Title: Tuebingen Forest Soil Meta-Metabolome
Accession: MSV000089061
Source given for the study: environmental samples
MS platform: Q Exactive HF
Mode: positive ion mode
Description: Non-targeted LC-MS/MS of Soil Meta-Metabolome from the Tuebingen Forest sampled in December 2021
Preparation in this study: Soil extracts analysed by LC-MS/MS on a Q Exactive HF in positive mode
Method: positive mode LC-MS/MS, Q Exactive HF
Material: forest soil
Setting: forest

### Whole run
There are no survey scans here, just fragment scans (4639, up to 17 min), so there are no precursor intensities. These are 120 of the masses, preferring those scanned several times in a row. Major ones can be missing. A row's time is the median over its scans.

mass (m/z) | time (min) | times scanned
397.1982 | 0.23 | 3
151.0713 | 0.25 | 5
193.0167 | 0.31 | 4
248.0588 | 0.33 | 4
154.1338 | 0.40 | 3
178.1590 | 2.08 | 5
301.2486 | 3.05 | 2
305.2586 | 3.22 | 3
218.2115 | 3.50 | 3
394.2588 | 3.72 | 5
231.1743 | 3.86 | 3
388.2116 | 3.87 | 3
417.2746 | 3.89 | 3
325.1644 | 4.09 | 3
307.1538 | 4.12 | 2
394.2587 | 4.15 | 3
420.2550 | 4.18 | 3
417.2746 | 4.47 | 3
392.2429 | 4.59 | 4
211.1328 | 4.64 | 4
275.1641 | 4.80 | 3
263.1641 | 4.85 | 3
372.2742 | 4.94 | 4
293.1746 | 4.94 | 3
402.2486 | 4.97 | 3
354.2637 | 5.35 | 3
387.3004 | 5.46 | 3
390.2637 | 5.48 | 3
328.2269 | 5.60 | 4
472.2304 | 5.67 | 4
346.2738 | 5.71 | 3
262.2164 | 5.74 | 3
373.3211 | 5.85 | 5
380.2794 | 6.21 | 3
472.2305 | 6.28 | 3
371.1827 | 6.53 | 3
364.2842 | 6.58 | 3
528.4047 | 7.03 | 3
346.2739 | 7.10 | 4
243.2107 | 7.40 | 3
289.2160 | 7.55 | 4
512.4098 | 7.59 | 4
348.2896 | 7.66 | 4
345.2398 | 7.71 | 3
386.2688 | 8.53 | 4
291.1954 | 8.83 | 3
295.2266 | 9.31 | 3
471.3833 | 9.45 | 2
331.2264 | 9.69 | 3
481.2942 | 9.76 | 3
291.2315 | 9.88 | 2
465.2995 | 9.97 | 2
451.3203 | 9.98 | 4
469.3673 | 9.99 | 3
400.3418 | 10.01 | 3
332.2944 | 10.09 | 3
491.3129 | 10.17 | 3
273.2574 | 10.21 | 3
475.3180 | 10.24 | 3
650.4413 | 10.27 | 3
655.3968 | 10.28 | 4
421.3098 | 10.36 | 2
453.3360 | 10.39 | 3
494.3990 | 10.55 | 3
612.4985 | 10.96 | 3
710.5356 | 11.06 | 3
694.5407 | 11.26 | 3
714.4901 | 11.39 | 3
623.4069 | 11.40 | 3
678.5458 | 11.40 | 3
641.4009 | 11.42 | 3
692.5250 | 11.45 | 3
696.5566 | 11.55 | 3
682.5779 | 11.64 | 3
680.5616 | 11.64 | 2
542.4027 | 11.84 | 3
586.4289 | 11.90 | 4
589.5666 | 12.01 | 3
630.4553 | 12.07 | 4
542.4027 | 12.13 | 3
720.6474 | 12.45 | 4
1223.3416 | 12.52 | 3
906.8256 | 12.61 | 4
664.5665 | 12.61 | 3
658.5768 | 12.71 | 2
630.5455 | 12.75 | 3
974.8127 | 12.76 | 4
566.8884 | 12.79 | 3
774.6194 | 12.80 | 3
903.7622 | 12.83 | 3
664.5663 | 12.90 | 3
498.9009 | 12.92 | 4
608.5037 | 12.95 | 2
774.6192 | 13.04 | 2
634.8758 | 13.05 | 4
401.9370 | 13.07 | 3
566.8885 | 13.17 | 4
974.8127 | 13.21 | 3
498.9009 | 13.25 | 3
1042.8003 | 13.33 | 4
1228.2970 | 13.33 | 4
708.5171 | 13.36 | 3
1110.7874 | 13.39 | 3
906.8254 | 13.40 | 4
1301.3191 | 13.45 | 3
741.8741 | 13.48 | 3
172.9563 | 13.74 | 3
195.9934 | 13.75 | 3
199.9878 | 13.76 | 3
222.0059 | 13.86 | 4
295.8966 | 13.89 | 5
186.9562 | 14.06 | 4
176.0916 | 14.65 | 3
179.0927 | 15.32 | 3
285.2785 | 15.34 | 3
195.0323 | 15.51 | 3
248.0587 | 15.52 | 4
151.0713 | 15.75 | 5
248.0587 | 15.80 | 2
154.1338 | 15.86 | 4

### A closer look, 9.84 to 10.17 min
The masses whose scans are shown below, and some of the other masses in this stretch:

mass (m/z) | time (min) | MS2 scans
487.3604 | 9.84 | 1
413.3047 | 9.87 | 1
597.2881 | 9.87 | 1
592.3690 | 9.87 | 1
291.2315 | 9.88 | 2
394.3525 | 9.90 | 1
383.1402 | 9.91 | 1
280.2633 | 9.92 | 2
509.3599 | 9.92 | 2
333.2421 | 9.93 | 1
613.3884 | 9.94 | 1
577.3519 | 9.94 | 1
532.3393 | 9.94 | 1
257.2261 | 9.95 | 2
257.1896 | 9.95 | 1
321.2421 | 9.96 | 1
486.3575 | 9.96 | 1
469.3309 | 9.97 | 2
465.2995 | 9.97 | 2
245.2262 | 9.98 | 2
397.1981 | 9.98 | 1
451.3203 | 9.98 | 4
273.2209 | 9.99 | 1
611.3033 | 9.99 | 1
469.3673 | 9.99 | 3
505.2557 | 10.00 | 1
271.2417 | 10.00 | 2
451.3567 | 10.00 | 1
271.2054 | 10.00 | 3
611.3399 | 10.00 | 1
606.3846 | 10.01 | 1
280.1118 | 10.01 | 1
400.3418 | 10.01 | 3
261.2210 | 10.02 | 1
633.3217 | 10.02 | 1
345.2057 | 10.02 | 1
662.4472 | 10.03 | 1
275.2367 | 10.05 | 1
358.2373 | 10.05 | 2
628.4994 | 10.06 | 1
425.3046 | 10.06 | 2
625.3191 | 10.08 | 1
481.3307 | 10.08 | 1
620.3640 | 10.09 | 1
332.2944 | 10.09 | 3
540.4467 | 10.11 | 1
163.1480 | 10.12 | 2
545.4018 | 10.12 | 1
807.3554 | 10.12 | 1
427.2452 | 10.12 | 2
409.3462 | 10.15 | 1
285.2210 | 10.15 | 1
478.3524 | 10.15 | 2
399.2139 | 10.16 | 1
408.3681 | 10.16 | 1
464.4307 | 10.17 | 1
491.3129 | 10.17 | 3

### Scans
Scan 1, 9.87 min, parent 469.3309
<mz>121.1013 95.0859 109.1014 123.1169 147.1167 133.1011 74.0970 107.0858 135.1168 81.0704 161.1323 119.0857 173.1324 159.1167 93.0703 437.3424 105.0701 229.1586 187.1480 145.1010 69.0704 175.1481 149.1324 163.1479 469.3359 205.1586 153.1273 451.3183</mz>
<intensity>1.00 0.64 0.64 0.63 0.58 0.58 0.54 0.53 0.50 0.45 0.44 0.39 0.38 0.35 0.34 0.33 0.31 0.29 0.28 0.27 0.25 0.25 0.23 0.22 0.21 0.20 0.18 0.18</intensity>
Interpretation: Ion C30H45O4+, likely [M+H]+ of C30H44O4; structure open. Estimated probability 0.80. Class: Prenol lipids.
Peak assignments:
  m/z 469.3359 precursor
  m/z 229.1586 C16H21O+
  m/z 205.1586 C14H21O+
  m/z 187.1480 C14H19+
  m/z 175.1481 C13H19+
  m/z 163.1479 C12H19+
  m/z 161.1323 C12H17+
  m/z 153.1273 C10H17O+
  m/z 149.1324 C11H17+
  m/z 119.0857 C9H11+
  m/z 109.1014 C8H13+
  m/z 107.0858 C8H11+
  m/z 105.0701 C8H9+
  m/z 95.0859 C7H11+
  m/z 93.0703 C7H9+
  m/z 81.0704 C6H9+
  m/z 69.0704 C5H9+

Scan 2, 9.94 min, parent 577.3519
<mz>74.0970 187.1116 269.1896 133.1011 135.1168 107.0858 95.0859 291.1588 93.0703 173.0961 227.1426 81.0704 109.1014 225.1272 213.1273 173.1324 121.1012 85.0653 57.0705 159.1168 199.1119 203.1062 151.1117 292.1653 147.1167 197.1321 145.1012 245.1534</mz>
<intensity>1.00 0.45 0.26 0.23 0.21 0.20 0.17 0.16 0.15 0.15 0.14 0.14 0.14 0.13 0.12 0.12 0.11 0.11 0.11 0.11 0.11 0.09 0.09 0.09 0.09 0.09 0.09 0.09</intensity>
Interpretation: Fragments with one fitting formula: 173.0961 C12H13O+, 151.1117 C10H15O+, 109.1014 C8H13+, 107.0858 C8H11+, 95.0859 C7H11+, 93.0703 C7H9+, 85.0653 C5H9O+, 81.0704 C6H9+, 74.0970 C4H12N+.

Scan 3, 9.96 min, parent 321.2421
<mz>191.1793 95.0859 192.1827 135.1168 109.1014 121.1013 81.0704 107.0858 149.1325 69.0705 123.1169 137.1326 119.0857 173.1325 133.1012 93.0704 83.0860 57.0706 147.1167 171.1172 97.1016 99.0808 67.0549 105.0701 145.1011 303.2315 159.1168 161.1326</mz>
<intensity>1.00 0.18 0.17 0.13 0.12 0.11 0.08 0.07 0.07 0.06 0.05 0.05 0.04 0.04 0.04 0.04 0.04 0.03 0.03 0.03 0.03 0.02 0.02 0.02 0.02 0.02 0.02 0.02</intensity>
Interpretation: Ion C20H33O3+, likely [M+H]+ of C20H32O3; structure open. Estimated probability 0.79.
Peak assignments:
  m/z 191.1793 C14H23+ (loss of C6H10O3)
  m/z 149.1325 C11H17+ (loss of C9H16O3)
  m/z 137.1326 C10H17+ (loss of C10H16O3)
  m/z 119.0857 C9H11+
  m/z 109.1014 C8H13+
  m/z 107.0858 C8H11+
  m/z 95.0859 C7H11+
  m/z 81.0704 C6H9+
  m/z 69.0705 C5H9+

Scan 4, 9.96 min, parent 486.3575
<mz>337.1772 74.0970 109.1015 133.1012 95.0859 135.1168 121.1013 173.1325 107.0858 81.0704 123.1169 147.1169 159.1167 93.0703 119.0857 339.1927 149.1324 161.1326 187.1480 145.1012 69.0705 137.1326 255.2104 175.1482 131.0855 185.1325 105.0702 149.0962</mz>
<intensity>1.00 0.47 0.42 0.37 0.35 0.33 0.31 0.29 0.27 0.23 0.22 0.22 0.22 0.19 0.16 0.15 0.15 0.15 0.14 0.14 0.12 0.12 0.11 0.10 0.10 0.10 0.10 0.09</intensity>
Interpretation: Comes out with scan 1, and the two masses fit one molecule, C30H44O4, as [M+H]+ there and [M+NH4]+ here. So this ion is probably C30H48NO4+.
Peak assignments:
  m/z 255.2104 C19H27+
  m/z 187.1480 C14H19+
  m/z 185.1325 C14H17+
  m/z 175.1482 C13H19+
  m/z 161.1326 C12H17+
  m/z 149.1324 C11H17+
  m/z 149.0962 C10H13O+
  m/z 137.1326 C10H17+
  m/z 119.0857 C9H11+
  m/z 109.1015 C8H13+
  m/z 107.0858 C8H11+
  m/z 105.0702 C8H9+
  m/z 95.0859 C7H11+
  m/z 93.0703 C7H9+
  m/z 81.0704 C6H9+
  m/z 69.0705 C5H9+

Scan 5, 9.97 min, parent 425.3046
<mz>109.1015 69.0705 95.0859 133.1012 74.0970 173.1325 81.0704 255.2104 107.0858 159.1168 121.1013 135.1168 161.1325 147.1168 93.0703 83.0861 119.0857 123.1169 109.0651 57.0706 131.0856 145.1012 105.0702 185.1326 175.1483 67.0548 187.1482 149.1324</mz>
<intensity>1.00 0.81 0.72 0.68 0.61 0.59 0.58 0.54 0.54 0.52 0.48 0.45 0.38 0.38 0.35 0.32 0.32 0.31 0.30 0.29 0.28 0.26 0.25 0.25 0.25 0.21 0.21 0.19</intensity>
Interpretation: Composition C28H41O3+; not identified further. Estimated probability 0.92.
Peak assignments:
  m/z 255.2104 C19H27+ (loss of C9H14O3)
  m/z 187.1482 C14H19+
  m/z 185.1326 C14H17+
  m/z 175.1483 C13H19+
  m/z 161.1325 C12H17+
  m/z 149.1324 C11H17+
  m/z 119.0857 C9H11+
  m/z 109.1015 C8H13+
  m/z 109.0651 C7H9O+
  m/z 107.0858 C8H11+
  m/z 105.0702 C8H9+
  m/z 95.0859 C7H11+
  m/z 93.0703 C7H9+
  m/z 83.0861 C6H11+
  m/z 81.0704 C6H9+
  m/z 69.0705 C5H9+
  m/z 67.0548 C5H7+
  m/z 57.0706 C4H9+

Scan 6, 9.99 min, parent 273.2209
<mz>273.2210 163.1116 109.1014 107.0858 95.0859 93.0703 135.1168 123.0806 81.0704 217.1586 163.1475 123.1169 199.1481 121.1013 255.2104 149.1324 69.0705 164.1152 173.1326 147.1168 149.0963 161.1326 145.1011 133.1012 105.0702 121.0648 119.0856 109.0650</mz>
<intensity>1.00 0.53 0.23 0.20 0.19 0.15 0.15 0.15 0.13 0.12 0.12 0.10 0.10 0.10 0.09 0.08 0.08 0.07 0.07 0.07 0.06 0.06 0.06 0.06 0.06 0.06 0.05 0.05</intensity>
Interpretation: Composition C19H29O+; not identified further. Estimated probability 1.00.
Peak assignments:
  m/z 273.2210 precursor
  m/z 255.2104 C19H27+ (loss of H2O)
  m/z 217.1586 C15H21O+ (loss of C4H8)
  m/z 199.1481 C15H19+ (loss of C4H10O)
  m/z 163.1475 C12H19+ (loss of C7H10O)
  m/z 163.1116 C11H15O+ (loss of C8H14)
  m/z 161.1326 C12H17+ (loss of C7H12O)
  m/z 149.1324 C11H17+ (loss of C8H12O)
  m/z 149.0963 C10H13O+ (loss of C9H16)
  m/z 123.0806 C8H11O+ (loss of C11H18)
  m/z 121.0648 C8H9O+ (loss of C11H20)
  m/z 119.0856 C9H11+ (loss of C10H18O)
  m/z 109.1014 C8H13+ (loss of C11H16O)
  m/z 109.0650 C7H9O+ (loss of C12H20)
  m/z 107.0858 C8H11+ (loss of C11H18O)
  m/z 105.0702 C8H9+ (loss of C11H20O)
  m/z 95.0859 C7H11+ (loss of C12H18O)
  m/z 93.0703 C7H9+ (loss of C12H20O)
  m/z 81.0704 C6H9+ (loss of C13H20O)
  m/z 69.0705 C5H9+

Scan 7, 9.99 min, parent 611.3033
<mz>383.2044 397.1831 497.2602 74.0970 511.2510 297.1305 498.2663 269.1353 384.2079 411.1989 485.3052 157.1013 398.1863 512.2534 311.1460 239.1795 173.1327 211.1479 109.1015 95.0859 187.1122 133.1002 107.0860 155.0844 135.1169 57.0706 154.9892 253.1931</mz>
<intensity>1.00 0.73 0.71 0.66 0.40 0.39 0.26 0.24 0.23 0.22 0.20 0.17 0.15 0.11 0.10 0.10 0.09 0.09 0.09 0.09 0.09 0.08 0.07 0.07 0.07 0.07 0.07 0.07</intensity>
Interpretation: Fragments with one fitting formula: 157.1013 C12H13+, 109.1015 C8H13+, 107.0860 C8H11+, 95.0859 C7H11+.

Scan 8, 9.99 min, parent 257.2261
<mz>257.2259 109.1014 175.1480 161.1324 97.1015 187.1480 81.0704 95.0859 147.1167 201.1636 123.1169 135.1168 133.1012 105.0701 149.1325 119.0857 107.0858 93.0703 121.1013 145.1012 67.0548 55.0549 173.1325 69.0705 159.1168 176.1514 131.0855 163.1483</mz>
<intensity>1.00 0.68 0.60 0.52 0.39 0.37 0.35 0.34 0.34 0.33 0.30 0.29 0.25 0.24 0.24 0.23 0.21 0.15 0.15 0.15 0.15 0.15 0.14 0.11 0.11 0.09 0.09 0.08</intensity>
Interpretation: Composition C19H29+; not identified further. Estimated probability 1.00.
Peak assignments:
  m/z 257.2259 precursor
  m/z 201.1636 C15H21+ (loss of C4H8)
  m/z 187.1480 C14H19+ (loss of C5H10)
  m/z 175.1480 C13H19+ (loss of C6H10)
  m/z 163.1483 C12H19+ (loss of C7H10)
  m/z 161.1324 C12H17+ (loss of C7H12)
  m/z 149.1325 C11H17+ (loss of C8H12)
  m/z 119.0857 C9H11+ (loss of C10H18)
  m/z 109.1014 C8H13+ (loss of C11H16)
  m/z 107.0858 C8H11+ (loss of C11H18)
  m/z 105.0701 C8H9+ (loss of C11H20)
  m/z 97.1015 C7H13+ (loss of C12H16)
  m/z 95.0859 C7H11+ (loss of C12H18)
  m/z 93.0703 C7H9+ (loss of C12H20)
  m/z 81.0704 C6H9+ (loss of C13H20)
  m/z 69.0705 C5H9+ (loss of C14H20)
  m/z 67.0548 C5H7+ (loss of C14H22)
  m/z 55.0549 C4H7+

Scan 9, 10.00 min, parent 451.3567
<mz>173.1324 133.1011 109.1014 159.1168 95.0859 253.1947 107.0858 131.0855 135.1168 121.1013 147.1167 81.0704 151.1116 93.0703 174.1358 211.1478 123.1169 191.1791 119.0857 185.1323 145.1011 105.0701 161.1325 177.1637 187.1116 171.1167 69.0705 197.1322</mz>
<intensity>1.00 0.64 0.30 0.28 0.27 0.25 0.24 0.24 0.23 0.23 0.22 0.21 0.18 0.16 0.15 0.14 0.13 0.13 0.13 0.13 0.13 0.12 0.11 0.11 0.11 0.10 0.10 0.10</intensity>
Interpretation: Composition C31H47O2+; not identified further. Estimated probability 1.00. Class: Prenol lipids.
Peak assignments:
  m/z 253.1947 C19H25+ (loss of C12H22O2)
  m/z 211.1478 C16H19+
  m/z 197.1322 C15H17+
  m/z 191.1791 C14H23+
  m/z 187.1116 C13H15O+
  m/z 185.1323 C14H17+
  m/z 177.1637 C13H21+
  m/z 171.1167 C13H15+
  m/z 161.1325 C12H17+
  m/z 151.1116 C10H15O+
  m/z 119.0857 C9H11+
  m/z 109.1014 C8H13+
  m/z 107.0858 C8H11+
  m/z 105.0701 C8H9+
  m/z 95.0859 C7H11+
  m/z 93.0703 C7H9+
  m/z 81.0704 C6H9+
  m/z 69.0705 C5H9+

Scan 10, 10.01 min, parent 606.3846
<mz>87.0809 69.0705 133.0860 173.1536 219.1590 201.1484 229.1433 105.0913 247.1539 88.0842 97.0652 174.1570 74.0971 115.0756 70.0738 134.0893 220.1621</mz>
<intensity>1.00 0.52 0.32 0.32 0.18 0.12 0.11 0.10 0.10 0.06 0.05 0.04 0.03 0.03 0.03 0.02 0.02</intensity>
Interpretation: Ion C30H56NO11+, likely [M+NH4]+ of C30H52O11; structure open. Estimated probability 0.95. Class: Peptidomimetics.
Candidates for C30H52O11 [M+NH4]+, with the chance of each:
  0.12 CCC(C)C(O)C(=O)OC(C(=O)OC(C(=O)OC(C(=O)OC(C(=O)O)C(C)CC)C(C)CC)C(C)CC)C(C)CC (in silico)
  0.88 none of these
Peak assignments:
  m/z 247.1539 C12H23O5+
  m/z 229.1433 C12H21O4+
  m/z 219.1590 C11H23O4+
  m/z 201.1484 C11H21O3+
  m/z 173.1536 C10H21O2+
  m/z 105.0913 C5H13O2+
  m/z 97.0652 C6H9O+
  m/z 87.0809 C5H11O+
  m/z 69.0705 C5H9+

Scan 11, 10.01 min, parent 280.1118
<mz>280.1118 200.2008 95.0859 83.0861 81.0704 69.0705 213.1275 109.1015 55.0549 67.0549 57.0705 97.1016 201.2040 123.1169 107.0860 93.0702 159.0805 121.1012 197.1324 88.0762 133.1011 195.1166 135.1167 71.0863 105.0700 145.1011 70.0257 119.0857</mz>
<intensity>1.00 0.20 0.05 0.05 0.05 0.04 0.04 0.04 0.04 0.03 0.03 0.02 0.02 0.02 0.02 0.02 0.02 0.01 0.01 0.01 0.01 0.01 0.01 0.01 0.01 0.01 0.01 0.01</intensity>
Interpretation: Fragments with one fitting formula: 159.0805 C11H11O+, 119.0857 C9H11+, 109.1015 C8H13+, 107.0860 C8H11+, 105.0700 C8H9+, 97.1016 C7H13+, 95.0859 C7H11+, 93.0702 C7H9+, 88.0762 C4H10NO+, 83.0861 C6H11+, 81.0704 C6H9+.

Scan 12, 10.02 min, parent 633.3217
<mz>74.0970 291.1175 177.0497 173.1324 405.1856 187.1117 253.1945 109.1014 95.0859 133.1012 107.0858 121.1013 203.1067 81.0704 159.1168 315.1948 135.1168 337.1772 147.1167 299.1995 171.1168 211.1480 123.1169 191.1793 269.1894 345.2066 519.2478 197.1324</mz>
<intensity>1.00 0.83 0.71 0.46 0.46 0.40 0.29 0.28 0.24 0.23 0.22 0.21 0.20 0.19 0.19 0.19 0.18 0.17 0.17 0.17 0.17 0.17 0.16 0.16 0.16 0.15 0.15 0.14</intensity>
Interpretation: Appears at about the same time as scan 10, and the two masses fit one molecule, C30H52O11, as [M+NH4]+ there and [M+2Na-H]+ here. Without that clue: Fragments with one fitting formula: 171.1168 C13H15+, 109.1014 C8H13+, 107.0858 C8H11+, 95.0859 C7H11+, 81.0704 C6H9+, 74.0970 C4H12N+.

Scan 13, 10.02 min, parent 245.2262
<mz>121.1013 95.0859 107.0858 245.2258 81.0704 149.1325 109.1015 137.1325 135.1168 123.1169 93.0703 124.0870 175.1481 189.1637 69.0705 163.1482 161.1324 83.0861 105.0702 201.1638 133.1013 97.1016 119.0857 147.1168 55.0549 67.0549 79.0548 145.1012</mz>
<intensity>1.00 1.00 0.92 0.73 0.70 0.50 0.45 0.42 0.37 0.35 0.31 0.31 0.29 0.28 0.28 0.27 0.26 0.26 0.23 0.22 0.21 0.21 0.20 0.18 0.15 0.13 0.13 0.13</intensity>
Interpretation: Composition C18H29+; not identified further. Estimated probability 1.00.
Peak assignments:
  m/z 245.2258 precursor
  m/z 201.1638 C15H21+ (loss of C3H8)
  m/z 189.1637 C14H21+ (loss of C4H8)
  m/z 175.1481 C13H19+ (loss of C5H10)
  m/z 163.1482 C12H19+ (loss of C6H10)
  m/z 161.1324 C12H17+ (loss of C6H12)
  m/z 149.1325 C11H17+ (loss of C7H12)
  m/z 137.1325 C10H17+ (loss of C8H12)
  m/z 119.0857 C9H11+ (loss of C9H18)
  m/z 109.1015 C8H13+ (loss of C10H16)
  m/z 107.0858 C8H11+ (loss of C10H18)
  m/z 105.0702 C8H9+ (loss of C10H20)
  m/z 97.1016 C7H13+ (loss of C11H16)
  m/z 95.0859 C7H11+ (loss of C11H18)
  m/z 93.0703 C7H9+ (loss of C11H20)
  m/z 83.0861 C6H11+ (loss of C12H18)
  m/z 81.0704 C6H9+ (loss of C12H20)
  m/z 79.0548 C6H7+ (loss of C12H22)
  m/z 69.0705 C5H9+ (loss of C13H20)
  m/z 67.0549 C5H7+ (loss of C13H22)
  m/z 55.0549 C4H7+ (loss of C14H22)

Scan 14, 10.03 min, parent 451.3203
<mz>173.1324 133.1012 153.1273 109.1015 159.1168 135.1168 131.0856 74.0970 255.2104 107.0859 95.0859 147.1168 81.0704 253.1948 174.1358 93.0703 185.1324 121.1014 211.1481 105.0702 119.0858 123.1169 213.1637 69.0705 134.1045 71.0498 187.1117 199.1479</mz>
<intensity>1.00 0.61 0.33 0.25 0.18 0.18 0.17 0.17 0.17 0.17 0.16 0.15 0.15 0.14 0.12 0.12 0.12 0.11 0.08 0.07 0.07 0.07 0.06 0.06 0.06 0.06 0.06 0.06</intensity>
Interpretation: Composition C30H43O3+; not identified further. Estimated probability 0.99.
Peak assignments:
  m/z 255.2104 C19H27+ (loss of C11H16O3)
  m/z 253.1948 C19H25+ (loss of C11H18O3)
  m/z 213.1637 C16H21+
  m/z 211.1481 C16H19+
  m/z 199.1479 C15H19+
  m/z 187.1117 C13H15O+
  m/z 185.1324 C14H17+
  m/z 153.1273 C10H17O+
  m/z 119.0858 C9H11+
  m/z 109.1015 C8H13+
  m/z 107.0859 C8H11+
  m/z 105.0702 C8H9+
  m/z 95.0859 C7H11+
  m/z 93.0703 C7H9+
  m/z 81.0704 C6H9+
  m/z 71.0498 C4H7O+
  m/z 69.0705 C5H9+

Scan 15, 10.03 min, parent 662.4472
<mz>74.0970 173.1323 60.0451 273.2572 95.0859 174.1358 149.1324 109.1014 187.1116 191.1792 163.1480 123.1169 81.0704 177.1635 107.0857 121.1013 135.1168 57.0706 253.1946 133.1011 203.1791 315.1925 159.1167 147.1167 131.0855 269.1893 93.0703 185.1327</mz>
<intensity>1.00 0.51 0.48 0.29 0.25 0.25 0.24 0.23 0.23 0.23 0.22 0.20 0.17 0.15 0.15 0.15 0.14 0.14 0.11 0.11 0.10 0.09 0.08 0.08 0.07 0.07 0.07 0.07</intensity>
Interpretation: Fragments with one fitting formula: 163.1480 C12H19+, 149.1324 C11H17+, 109.1014 C8H13+, 107.0857 C8H11+, 95.0859 C7H11+, 93.0703 C7H9+, 81.0704 C6H9+, 74.0970 C4H12N+.

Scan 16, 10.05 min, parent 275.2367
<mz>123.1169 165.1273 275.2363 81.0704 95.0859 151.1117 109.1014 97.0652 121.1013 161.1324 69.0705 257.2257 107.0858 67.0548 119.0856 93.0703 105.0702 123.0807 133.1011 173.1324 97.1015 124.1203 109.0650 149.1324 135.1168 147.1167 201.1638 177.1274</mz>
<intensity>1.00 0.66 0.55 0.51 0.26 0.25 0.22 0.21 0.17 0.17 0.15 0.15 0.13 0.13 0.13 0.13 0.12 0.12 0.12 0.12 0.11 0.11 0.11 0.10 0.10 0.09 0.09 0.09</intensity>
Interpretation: Composition C19H31O+; not identified further. Estimated probability 1.00.
Candidates for C19H30O [M+H]+, with the chance of each:
  0.26 Androstenol, CC12C=CCC1C1CCC3CC(O)CCC3(C)C1CC2
  0.74 none of these
Peak assignments:
  m/z 275.2363 precursor
  m/z 201.1638 C15H21+ (loss of C4H10O)
  m/z 177.1274 C12H17O+ (loss of C7H14)
  m/z 165.1273 C11H17O+ (loss of C8H14)
  m/z 161.1324 C12H17+ (loss of C7H14O)
  m/z 151.1117 C10H15O+ (loss of C9H16)
  m/z 149.1324 C11H17+ (loss of C8H14O)
  m/z 123.0807 C8H11O+ (loss of C11H20)
  m/z 119.0856 C9H11+ (loss of C10H20O)
  m/z 109.1014 C8H13+ (loss of C11H18O)
  m/z 109.0650 C7H9O+ (loss of C12H22)
  m/z 107.0858 C8H11+ (loss of C11H20O)
  m/z 105.0702 C8H9+ (loss of C11H22O)
  m/z 97.1015 C7H13+ (loss of C12H18O)
  m/z 97.0652 C6H9O+ (loss of C13H22)
  m/z 95.0859 C7H11+ (loss of C12H20O)
  m/z 93.0703 C7H9+ (loss of C12H22O)
  m/z 81.0704 C6H9+ (loss of C13H22O)
  m/z 69.0705 C5H9+
  m/z 67.0548 C5H7+

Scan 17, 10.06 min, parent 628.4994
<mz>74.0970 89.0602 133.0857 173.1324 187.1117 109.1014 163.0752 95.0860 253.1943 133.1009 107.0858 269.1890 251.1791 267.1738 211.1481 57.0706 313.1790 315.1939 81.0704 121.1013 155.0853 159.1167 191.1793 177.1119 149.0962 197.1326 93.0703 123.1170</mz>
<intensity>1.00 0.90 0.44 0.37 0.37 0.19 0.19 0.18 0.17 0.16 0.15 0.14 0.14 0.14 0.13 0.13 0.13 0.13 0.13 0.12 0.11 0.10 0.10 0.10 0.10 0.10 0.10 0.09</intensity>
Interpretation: Ion formula probably C32H70NO10+. Estimated probability 0.86. Class: Organooxygen compounds. A better scan would help confirm this.
Peak assignments:
  m/z 267.1738 C19H23O+
  m/z 251.1791 C19H23+
  m/z 211.1481 C16H19+
  m/z 197.1326 C15H17+
  m/z 191.1793 C14H23+
  m/z 187.1117 C13H15O+
  m/z 177.1119 C8H17O4+
  m/z 163.0752 C10H11O2+
  m/z 155.0853 C12H11+
  m/z 149.0962 C10H13O+
  m/z 109.1014 C8H13+
  m/z 107.0858 C8H11+
  m/z 95.0860 C7H11+
  m/z 93.0703 C7H9+
  m/z 89.0602 C4H9O2+
  m/z 81.0704 C6H9+
  m/z 57.0706 C4H9+

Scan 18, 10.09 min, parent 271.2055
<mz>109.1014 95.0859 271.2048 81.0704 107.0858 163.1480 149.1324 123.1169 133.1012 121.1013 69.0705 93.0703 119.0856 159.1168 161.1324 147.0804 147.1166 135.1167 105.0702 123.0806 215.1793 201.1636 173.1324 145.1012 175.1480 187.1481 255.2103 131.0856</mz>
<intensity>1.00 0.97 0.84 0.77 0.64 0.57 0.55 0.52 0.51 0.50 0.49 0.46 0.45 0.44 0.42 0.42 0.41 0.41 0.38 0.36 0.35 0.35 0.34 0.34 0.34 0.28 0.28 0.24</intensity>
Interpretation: Composition C19H27O+; not identified further. Estimated probability 1.00.
Peak assignments:
  m/z 271.2048 precursor
  m/z 215.1793 C16H23+ (loss of C3H4O)
  m/z 201.1636 C15H21+ (loss of C4H6O)
  m/z 187.1481 C14H19+ (loss of C5H8O)
  m/z 175.1480 C13H19+ (loss of C6H8O)
  m/z 163.1480 C12H19+ (loss of C7H8O)
  m/z 161.1324 C12H17+ (loss of C7H10O)
  m/z 149.1324 C11H17+ (loss of C8H10O)
  m/z 147.0804 C10H11O+ (loss of C9H16)
  m/z 123.0806 C8H11O+ (loss of C11H16)
  m/z 119.0856 C9H11+ (loss of C10H16O)
  m/z 109.1014 C8H13+ (loss of C11H14O)
  m/z 107.0858 C8H11+ (loss of C11H16O)
  m/z 105.0702 C8H9+ (loss of C11H18O)
  m/z 95.0859 C7H11+ (loss of C12H16O)
  m/z 93.0703 C7H9+ (loss of C12H18O)
  m/z 81.0704 C6H9+ (loss of C13H18O)
  m/z 69.0705 C5H9+

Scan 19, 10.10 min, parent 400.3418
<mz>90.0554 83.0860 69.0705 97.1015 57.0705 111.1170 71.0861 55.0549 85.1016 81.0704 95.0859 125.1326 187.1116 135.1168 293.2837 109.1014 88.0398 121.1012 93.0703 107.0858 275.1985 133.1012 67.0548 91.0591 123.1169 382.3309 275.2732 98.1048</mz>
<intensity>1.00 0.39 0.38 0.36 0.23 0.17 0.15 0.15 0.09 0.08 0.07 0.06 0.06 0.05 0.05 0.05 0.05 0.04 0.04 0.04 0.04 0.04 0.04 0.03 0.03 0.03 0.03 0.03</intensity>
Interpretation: Composition C23H46NO4+; not identified further. Estimated probability 1.00. Class: Carboxylic acids and derivatives.
Peak assignments:
  m/z 293.2837 C20H37O+ (loss of C3H9NO3)
  m/z 187.1116 C13H15O+
  m/z 125.1326 C9H17+
  m/z 111.1170 C8H15+
  m/z 109.1014 C8H13+
  m/z 97.1015 C7H13+
  m/z 95.0859 C7H11+
  m/z 93.0703 C7H9+
  m/z 90.0554 C3H8NO2+
  m/z 88.0398 C3H6NO2+
  m/z 85.1016 C6H13+
  m/z 83.0860 C6H11+
  m/z 81.0704 C6H9+
  m/z 71.0861 C5H11+
  m/z 69.0705 C5H9+
  m/z 57.0705 C4H9+
  m/z 55.0549 C4H7+

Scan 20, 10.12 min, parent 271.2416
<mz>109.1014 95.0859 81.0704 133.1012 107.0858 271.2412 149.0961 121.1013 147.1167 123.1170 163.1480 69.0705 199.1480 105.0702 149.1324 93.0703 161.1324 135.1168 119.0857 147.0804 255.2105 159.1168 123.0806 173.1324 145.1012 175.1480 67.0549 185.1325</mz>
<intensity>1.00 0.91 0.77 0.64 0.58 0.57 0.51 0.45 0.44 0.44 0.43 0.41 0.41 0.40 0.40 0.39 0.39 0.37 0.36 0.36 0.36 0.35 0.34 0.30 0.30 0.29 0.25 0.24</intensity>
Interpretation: Composition C20H31+; not identified further. Estimated probability 1.00.
Peak assignments:
  m/z 271.2412 precursor
  m/z 255.2105 C19H27+ (loss of CH4)
  m/z 199.1480 C15H19+ (loss of C5H12)
  m/z 185.1325 C14H17+ (loss of C6H14)
  m/z 175.1480 C13H19+ (loss of C7H12)
  m/z 163.1480 C12H19+ (loss of C8H12)
  m/z 161.1324 C12H17+ (loss of C8H14)
  m/z 149.1324 C11H17+ (loss of C9H14)
  m/z 119.0857 C9H11+ (loss of C11H20)
  m/z 109.1014 C8H13+ (loss of C12H18)
  m/z 107.0858 C8H11+ (loss of C12H20)
  m/z 105.0702 C8H9+ (loss of C12H22)
  m/z 95.0859 C7H11+ (loss of C13H20)
  m/z 93.0703 C7H9+ (loss of C13H22)
  m/z 81.0704 C6H9+ (loss of C14H22)
  m/z 69.0705 C5H9+
  m/z 67.0549 C5H7+

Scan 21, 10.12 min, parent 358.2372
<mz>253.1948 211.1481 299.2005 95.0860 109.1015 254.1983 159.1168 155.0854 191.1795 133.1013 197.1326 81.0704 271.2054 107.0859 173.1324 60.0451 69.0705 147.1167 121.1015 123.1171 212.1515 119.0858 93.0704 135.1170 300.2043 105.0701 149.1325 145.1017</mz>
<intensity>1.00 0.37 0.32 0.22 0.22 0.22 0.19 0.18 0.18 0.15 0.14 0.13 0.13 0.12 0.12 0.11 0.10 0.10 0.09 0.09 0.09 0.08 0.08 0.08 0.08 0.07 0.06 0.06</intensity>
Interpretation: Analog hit: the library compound | C=CC1(C)C=C2C(O)CC3C(C)(C(=O)O)CCCC3(C)C2CC1 | [M+CH3CN+H]+ | delta -2.0157 | -H2. So [M+CH3CN+H]+ of C20H28O3. The formula is firmer than the structure.
Peak assignments:
  m/z 299.2005 C20H27O2+ (loss of C2H5NO)
  m/z 253.1948 C19H25+ (loss of C3H7NO3)
  m/z 211.1481 C16H19+ (loss of C6H13NO3)
  m/z 197.1326 C15H17+ (loss of C7H15NO3)
  m/z 155.0854 C12H11+
  m/z 149.1325 C11H17+
  m/z 119.0858 C9H11+
  m/z 109.1015 C8H13+
  m/z 107.0859 C8H11+
  m/z 105.0701 C8H9+
  m/z 95.0860 C7H11+
  m/z 93.0704 C7H9+
  m/z 81.0704 C6H9+

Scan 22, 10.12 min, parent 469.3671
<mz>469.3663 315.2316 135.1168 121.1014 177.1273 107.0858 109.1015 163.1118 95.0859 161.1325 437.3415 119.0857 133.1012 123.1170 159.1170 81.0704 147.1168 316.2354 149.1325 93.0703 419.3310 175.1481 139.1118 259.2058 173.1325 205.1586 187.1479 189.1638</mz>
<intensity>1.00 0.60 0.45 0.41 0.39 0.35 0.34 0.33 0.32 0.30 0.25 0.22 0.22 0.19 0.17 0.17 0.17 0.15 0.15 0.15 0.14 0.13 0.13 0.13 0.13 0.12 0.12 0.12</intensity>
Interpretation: Composition C31H49O3+; not identified further. Estimated probability 1.00. Class: Prenol lipids.
Peak assignments:
  m/z 469.3663 precursor
  m/z 437.3415 C30H45O2+ (loss of CH4O)
  m/z 419.3310 C30H43O+
  m/z 315.2316 C21H31O2+ (loss of C10H18O)
  m/z 259.2058 C18H27O+
  m/z 205.1586 C14H21O+
  m/z 189.1638 C14H21+
  m/z 187.1479 C14H19+
  m/z 177.1273 C12H17O+
  m/z 175.1481 C13H19+
  m/z 163.1118 C11H15O+
  m/z 161.1325 C12H17+
  m/z 149.1325 C11H17+
  m/z 139.1118 C9H15O+
  m/z 119.0857 C9H11+
  m/z 109.1015 C8H13+
  m/z 107.0858 C8H11+
  m/z 95.0859 C7H11+
  m/z 93.0703 C7H9+
  m/z 81.0704 C6H9+

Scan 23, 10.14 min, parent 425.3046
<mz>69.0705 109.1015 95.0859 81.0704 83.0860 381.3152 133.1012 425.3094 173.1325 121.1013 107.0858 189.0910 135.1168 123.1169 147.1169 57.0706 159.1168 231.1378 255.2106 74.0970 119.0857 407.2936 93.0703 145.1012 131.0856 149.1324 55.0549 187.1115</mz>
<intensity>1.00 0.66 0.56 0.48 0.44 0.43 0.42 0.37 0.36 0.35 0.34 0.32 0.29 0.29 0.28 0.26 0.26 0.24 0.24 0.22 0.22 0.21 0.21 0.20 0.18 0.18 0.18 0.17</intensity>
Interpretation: Composition C28H41O3+; not identified further. Estimated probability 1.00.
Peak assignments:
  m/z 425.3094 precursor
  m/z 381.3152 C27H41O+ (loss of CO2)
  m/z 255.2106 C19H27+ (loss of C9H14O3)
  m/z 231.1378 C15H19O2+ (loss of C13H22O)
  m/z 189.0910 C12H13O2+
  m/z 187.1115 C13H15O+
  m/z 149.1324 C11H17+
  m/z 119.0857 C9H11+
  m/z 109.1015 C8H13+
  m/z 107.0858 C8H11+
  m/z 95.0859 C7H11+
  m/z 93.0703 C7H9+
  m/z 83.0860 C6H11+
  m/z 81.0704 C6H9+
  m/z 69.0705 C5H9+
  m/z 57.0706 C4H9+
  m/z 55.0549 C4H7+

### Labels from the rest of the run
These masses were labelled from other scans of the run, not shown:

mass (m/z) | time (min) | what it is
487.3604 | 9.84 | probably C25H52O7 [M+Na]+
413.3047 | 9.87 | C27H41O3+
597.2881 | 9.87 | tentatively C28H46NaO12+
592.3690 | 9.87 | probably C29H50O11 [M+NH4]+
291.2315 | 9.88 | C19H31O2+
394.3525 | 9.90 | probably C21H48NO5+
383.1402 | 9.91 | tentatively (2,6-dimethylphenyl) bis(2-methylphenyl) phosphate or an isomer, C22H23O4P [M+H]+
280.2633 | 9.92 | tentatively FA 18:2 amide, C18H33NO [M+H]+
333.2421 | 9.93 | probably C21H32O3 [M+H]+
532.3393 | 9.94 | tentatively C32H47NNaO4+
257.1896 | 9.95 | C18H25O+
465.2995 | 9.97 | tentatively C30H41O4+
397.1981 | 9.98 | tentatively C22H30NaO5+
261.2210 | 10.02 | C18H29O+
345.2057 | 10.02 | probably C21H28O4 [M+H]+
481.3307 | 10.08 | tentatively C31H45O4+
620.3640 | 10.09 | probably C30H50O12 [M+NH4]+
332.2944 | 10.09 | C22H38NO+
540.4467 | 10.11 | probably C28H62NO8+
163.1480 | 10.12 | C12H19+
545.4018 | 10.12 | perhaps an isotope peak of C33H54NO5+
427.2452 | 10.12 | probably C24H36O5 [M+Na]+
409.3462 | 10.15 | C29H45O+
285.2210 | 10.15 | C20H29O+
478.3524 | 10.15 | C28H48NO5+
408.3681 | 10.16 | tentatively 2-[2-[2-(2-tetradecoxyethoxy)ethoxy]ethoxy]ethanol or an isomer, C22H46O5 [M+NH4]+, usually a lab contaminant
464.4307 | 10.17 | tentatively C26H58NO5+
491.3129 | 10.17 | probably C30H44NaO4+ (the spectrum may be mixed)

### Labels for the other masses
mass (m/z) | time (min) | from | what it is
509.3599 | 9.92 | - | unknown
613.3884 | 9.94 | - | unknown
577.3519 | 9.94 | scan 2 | unknown
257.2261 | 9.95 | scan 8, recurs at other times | C19H29+ (perhaps background, or a peak's tail)
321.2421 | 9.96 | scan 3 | probably C20H32O3 [M+H]+
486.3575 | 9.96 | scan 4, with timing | probably [M+NH4]+ of the molecule that gives 469.3309 (C30H44O4)
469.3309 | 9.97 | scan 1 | probably C30H44O4 [M+H]+
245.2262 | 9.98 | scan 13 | C18H29+
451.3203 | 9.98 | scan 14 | C30H43O3+
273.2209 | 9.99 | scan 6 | C19H29O+
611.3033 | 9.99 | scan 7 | unknown
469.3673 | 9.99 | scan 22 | C31H49O3+
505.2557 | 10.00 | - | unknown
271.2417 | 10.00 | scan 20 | C20H31+
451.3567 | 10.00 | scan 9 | C31H47O2+
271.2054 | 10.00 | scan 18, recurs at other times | C19H27O+ (perhaps background, or a peak's tail)
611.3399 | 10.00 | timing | probably [M+Na]+ of the molecule that gives 606.3846 (C30H52O11)
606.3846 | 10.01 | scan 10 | probably C30H52O11 [M+NH4]+
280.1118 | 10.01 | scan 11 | unknown
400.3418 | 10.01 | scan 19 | C23H46NO4+
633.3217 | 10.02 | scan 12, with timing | probably [M+2Na-H]+ of the molecule that gives 606.3846 (C30H52O11)
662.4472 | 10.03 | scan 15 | unknown
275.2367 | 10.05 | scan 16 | C19H31O+
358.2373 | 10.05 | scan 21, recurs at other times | probably C20H28O3 [M+CH3CN+H]+ (perhaps background, or a peak's tail)
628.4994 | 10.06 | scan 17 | tentatively C32H70NO10+
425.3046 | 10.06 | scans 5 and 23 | C28H41O3+
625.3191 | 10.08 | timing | probably [M+Na]+ of the molecule that gives 620.3640 (C30H50O12)
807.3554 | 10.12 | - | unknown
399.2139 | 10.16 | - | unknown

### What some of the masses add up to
- At 9.97 min, 2 masses probably come from one molecule, C30H44O4: 469.3309 [M+H]+ and 486.3575 [M+NH4]+.
- At 10.01 min, 3 masses probably come from one molecule, C30H52O11: 606.3846 [M+NH4]+, 611.3399 [M+Na]+ and 633.3217 [M+2Na-H]+.
- At 10.09 min, 2 masses probably come from one molecule, C30H50O12: 620.3640 [M+NH4]+ and 625.3191 [M+Na]+.